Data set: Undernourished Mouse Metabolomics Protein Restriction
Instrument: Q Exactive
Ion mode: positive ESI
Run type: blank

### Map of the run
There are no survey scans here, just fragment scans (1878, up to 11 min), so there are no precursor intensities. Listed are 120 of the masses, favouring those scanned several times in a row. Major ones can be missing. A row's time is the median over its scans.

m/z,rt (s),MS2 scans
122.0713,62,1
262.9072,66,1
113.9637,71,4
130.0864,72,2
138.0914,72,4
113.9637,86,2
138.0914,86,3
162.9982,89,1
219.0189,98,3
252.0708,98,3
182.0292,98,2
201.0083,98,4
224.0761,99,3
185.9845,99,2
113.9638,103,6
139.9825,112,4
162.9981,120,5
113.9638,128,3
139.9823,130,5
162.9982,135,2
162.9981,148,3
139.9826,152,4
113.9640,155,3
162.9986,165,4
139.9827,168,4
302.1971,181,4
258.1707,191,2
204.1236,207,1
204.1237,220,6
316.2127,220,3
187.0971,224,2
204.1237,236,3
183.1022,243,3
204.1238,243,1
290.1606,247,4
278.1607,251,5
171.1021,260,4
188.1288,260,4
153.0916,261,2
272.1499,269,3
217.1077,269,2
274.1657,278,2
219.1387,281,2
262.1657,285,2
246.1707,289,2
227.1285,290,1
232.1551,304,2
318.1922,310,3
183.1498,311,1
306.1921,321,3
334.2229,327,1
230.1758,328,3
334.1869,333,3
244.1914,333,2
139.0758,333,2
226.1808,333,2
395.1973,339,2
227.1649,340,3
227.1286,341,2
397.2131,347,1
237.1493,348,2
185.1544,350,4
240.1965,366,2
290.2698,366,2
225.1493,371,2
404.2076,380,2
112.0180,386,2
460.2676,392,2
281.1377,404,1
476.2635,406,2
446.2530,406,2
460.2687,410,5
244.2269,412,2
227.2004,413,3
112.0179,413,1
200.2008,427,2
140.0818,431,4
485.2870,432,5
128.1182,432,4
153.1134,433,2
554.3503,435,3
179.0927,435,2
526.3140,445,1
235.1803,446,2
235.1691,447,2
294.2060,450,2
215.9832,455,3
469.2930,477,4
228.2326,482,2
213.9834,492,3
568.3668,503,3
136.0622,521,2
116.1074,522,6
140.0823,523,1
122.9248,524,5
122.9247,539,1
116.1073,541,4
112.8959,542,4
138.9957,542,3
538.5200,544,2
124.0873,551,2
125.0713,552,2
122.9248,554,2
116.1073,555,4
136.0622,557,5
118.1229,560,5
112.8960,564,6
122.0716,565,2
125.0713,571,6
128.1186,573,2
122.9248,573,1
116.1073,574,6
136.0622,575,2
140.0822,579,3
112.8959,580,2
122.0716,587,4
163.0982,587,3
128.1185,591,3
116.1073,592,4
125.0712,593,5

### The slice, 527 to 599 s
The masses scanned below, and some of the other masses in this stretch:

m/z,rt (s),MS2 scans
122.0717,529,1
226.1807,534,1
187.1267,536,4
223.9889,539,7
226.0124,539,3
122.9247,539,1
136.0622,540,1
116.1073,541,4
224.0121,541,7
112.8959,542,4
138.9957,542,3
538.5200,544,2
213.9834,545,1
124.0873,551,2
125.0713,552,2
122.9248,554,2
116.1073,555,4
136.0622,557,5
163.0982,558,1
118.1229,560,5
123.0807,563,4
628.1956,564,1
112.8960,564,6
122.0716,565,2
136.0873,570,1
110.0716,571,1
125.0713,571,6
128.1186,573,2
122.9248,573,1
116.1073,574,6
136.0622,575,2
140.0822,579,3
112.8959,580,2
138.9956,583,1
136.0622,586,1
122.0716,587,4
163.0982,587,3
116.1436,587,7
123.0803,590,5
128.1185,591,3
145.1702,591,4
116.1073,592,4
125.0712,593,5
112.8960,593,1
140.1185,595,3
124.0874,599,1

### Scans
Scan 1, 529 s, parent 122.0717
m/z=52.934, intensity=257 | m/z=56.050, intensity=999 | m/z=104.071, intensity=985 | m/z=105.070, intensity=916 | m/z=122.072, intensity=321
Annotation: The ion is C6H8N3+. This scan alone may not settle the call.

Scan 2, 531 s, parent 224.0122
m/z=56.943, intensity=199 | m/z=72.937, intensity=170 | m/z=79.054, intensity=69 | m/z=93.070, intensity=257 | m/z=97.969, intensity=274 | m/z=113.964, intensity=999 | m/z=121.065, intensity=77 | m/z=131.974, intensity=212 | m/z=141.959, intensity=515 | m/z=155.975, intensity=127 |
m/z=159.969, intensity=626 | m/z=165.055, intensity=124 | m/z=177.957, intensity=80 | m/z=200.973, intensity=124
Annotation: Reads as inorganic or metal-containing ion. Estimated probability 0.80.

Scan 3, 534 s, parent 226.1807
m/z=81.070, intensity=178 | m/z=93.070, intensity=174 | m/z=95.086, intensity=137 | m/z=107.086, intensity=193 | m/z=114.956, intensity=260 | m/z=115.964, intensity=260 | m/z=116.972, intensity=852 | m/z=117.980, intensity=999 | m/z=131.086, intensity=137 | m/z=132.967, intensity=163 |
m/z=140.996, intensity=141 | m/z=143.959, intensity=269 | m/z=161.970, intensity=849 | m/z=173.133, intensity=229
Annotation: The ion is C13H24NO2+. This scan alone may not settle the call. Much of the strong signal is not assigned to this ion.

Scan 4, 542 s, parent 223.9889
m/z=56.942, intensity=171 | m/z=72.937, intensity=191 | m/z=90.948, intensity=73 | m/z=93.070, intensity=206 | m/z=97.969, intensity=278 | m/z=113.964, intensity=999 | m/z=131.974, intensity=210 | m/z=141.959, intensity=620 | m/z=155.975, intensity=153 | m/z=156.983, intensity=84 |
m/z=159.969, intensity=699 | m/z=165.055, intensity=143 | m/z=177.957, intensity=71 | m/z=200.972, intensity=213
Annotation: Reads as inorganic or metal-containing ion. Estimated probability 0.80.

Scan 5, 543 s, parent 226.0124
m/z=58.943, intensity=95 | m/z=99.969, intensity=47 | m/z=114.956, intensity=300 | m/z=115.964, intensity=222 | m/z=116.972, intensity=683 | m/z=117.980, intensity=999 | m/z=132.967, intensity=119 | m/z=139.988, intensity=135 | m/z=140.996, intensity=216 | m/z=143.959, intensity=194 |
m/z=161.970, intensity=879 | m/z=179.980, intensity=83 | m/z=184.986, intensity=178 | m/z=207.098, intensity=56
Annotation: Reads as inorganic or metal-containing ion. Estimated probability 0.80.

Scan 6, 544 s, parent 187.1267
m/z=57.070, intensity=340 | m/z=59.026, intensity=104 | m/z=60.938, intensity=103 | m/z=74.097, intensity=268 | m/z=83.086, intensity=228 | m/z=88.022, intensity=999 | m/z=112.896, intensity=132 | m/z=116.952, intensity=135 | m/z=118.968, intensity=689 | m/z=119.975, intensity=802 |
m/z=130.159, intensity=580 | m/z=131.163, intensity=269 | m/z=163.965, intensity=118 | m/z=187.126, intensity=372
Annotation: The ion is C9H19N2S+. This scan alone may not settle the call.

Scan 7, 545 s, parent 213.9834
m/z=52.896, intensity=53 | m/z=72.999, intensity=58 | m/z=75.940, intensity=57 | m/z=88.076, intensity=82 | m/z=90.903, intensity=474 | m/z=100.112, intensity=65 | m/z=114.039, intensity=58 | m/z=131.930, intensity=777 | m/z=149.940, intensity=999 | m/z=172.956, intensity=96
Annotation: Reads as inorganic or metal-containing ion. Estimated probability 0.80.

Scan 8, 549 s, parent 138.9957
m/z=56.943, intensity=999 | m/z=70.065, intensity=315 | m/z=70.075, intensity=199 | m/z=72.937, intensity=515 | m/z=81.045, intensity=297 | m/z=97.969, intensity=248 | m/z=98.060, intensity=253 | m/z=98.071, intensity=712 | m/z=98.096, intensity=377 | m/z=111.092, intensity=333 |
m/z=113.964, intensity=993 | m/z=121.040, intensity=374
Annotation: Probably not a sample metabolite as such: iron adduct ion, FeC4H7N2+. This scan alone may not settle the call. Estimated probability 0.88.

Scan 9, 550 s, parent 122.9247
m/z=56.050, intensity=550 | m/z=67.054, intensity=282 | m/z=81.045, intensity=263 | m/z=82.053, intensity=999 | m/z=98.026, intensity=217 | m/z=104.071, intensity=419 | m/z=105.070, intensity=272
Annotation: Unknown.

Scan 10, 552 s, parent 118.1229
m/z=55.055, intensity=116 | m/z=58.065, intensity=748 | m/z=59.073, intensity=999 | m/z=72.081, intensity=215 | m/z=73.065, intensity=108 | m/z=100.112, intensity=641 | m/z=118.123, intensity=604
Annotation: Neutral losses: H2O to 100.112, C2H7N to 73.065, C2H6O to 72.081. Peaks explained: 100.112 C6H14N+, 73.065 C4H9O+, 72.081 C4H10N+, 58.065 C3H8N+, 55.055 C4H7+. [M+H]+ of C6H15NO, probably N,N-Diethylethanolamine, CCN(CC)CCO. Estimated probability 0.85.
Candidates for C6H15NO [M+H]+, with the chance of each:
  N,N-Diethylethanolamine, CCN(CC)CCO 85%
  not listed 15%

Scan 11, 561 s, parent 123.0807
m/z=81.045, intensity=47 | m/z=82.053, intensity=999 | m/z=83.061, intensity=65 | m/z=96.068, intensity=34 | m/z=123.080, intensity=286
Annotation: The ion is C8H11O+. This scan alone may not settle the call. Much of the strong signal is not assigned to this ion.

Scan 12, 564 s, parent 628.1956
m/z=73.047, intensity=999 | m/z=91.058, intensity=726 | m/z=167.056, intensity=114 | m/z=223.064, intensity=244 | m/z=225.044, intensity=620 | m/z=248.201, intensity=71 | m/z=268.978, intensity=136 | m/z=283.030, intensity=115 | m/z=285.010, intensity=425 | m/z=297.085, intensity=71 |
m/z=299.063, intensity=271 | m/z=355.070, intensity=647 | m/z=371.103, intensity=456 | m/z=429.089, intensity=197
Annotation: Reads as siloxane background ion. Estimated probability 0.95.

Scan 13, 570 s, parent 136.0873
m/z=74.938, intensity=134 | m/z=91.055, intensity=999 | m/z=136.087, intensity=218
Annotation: The ion is C7H10N3+. This scan alone may not settle the call.

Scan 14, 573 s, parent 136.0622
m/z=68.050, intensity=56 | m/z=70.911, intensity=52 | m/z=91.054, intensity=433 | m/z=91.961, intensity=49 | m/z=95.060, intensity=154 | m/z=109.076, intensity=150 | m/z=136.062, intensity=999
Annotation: The ion is C5H6N5+. This scan alone may not settle the call.

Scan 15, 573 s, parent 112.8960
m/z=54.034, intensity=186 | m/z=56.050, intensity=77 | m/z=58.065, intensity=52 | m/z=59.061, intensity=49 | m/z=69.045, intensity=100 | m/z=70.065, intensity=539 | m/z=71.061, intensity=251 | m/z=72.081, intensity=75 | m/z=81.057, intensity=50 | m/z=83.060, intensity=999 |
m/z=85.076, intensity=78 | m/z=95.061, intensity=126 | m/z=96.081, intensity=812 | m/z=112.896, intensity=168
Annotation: No annotation.

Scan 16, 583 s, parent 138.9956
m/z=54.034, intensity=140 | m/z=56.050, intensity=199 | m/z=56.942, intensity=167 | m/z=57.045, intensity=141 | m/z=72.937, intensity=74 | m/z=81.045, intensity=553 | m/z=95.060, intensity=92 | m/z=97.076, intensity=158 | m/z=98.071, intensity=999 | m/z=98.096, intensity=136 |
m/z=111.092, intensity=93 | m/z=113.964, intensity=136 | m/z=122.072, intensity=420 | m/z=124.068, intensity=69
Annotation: Probably not a sample metabolite as such: iron adduct ion, FeC4H7N2+. This scan alone may not settle the call. Estimated probability 0.89.

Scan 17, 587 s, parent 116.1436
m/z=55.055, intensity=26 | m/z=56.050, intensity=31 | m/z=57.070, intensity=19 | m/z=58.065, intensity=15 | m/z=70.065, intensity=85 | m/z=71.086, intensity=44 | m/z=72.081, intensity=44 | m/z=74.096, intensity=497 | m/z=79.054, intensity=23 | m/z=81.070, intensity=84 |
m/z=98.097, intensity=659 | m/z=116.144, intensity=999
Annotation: Neutral losses: C3H6 to 74.096. Assigned product ions: 74.096 C4H12N+, 72.081 C4H10N+, 71.086 C5H11+. C7H18N+; most likely C7H17N as [M+H]+. No structure assigned.

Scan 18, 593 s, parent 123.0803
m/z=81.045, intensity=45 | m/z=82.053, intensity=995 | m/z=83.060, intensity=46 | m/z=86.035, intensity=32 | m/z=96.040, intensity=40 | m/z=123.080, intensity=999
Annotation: Ion formula probably C8H11O+. This scan alone may not settle the call.

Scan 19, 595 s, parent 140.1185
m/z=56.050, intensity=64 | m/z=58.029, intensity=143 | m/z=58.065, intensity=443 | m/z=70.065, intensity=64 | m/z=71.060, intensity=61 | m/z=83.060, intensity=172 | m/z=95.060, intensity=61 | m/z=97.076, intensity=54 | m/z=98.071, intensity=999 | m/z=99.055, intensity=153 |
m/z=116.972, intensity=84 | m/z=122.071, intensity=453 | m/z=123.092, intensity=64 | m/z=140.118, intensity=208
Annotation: Neutral losses: C3H6 to 98.071. Peaks explained: 98.071 C4H8N3+, 83.060 C4H7N2+, 58.065 C3H8N+. C7H14N3+; most likely C7H13N3 as [M+H]+. No structure assigned. Estimated probability 0.88.

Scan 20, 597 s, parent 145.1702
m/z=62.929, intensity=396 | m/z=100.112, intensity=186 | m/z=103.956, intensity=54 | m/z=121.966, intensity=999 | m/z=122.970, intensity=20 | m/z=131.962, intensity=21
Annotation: Neutral losses: C2H7N to 100.112. C8H21N2+; most likely C8H20N2 as [M+H]+. No structure assigned. Much of the strong signal is not assigned to this ion.

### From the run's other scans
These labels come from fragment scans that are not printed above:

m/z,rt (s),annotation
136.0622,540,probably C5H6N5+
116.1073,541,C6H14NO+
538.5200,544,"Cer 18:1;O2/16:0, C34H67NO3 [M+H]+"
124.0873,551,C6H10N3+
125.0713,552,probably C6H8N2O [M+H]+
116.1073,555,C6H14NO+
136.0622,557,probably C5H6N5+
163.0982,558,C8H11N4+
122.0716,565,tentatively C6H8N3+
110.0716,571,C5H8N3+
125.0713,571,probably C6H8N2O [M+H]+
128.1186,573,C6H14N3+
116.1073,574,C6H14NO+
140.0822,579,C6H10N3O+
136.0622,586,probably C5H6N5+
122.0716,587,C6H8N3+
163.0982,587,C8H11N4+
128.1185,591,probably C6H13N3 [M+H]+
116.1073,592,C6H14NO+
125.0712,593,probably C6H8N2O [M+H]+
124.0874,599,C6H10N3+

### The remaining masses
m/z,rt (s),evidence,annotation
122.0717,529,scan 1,probably C6H8N3+
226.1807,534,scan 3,probably C13H24NO2+ (the spectrum may be mixed)
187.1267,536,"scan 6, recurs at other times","probably C9H19N2S+ (perhaps background, or a peak's tail)"
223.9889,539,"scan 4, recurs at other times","probably an inorganic or metal-containing ion (perhaps background, or a peak's tail)"
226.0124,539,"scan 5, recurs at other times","probably an inorganic or metal-containing ion (perhaps background, or a peak's tail)"
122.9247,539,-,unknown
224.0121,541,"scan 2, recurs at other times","probably an inorganic or metal-containing ion (perhaps background, or a peak's tail)"
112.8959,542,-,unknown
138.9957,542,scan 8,probably an iron adduct ion
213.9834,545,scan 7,probably an inorganic or metal-containing ion
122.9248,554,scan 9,unknown
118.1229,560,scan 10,"likely N,N-Diethylethanolamine, C6H15NO [M+H]+, usually a lab contaminant"
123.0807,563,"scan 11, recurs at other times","probably C8H11O+ (the spectrum may be mixed) (perhaps background, or a peak's tail)"
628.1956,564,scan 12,probably a siloxane background ion
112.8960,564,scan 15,unknown
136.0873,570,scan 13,probably C7H10N3+
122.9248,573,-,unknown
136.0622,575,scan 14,probably C5H6N5+
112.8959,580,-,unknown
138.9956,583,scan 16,probably an iron adduct ion
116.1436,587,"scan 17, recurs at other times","probably C7H17N [M+H]+ (perhaps background, or a peak's tail)"
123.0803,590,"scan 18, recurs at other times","tentatively C8H11O+ (perhaps background, or a peak's tail)"
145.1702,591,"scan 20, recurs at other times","probably C8H20N2 [M+H]+ (the spectrum may be mixed) (perhaps background, or a peak's tail)"
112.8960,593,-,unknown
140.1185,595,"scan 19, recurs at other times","probably C7H13N3 [M+H]+ (perhaps background, or a peak's tail)"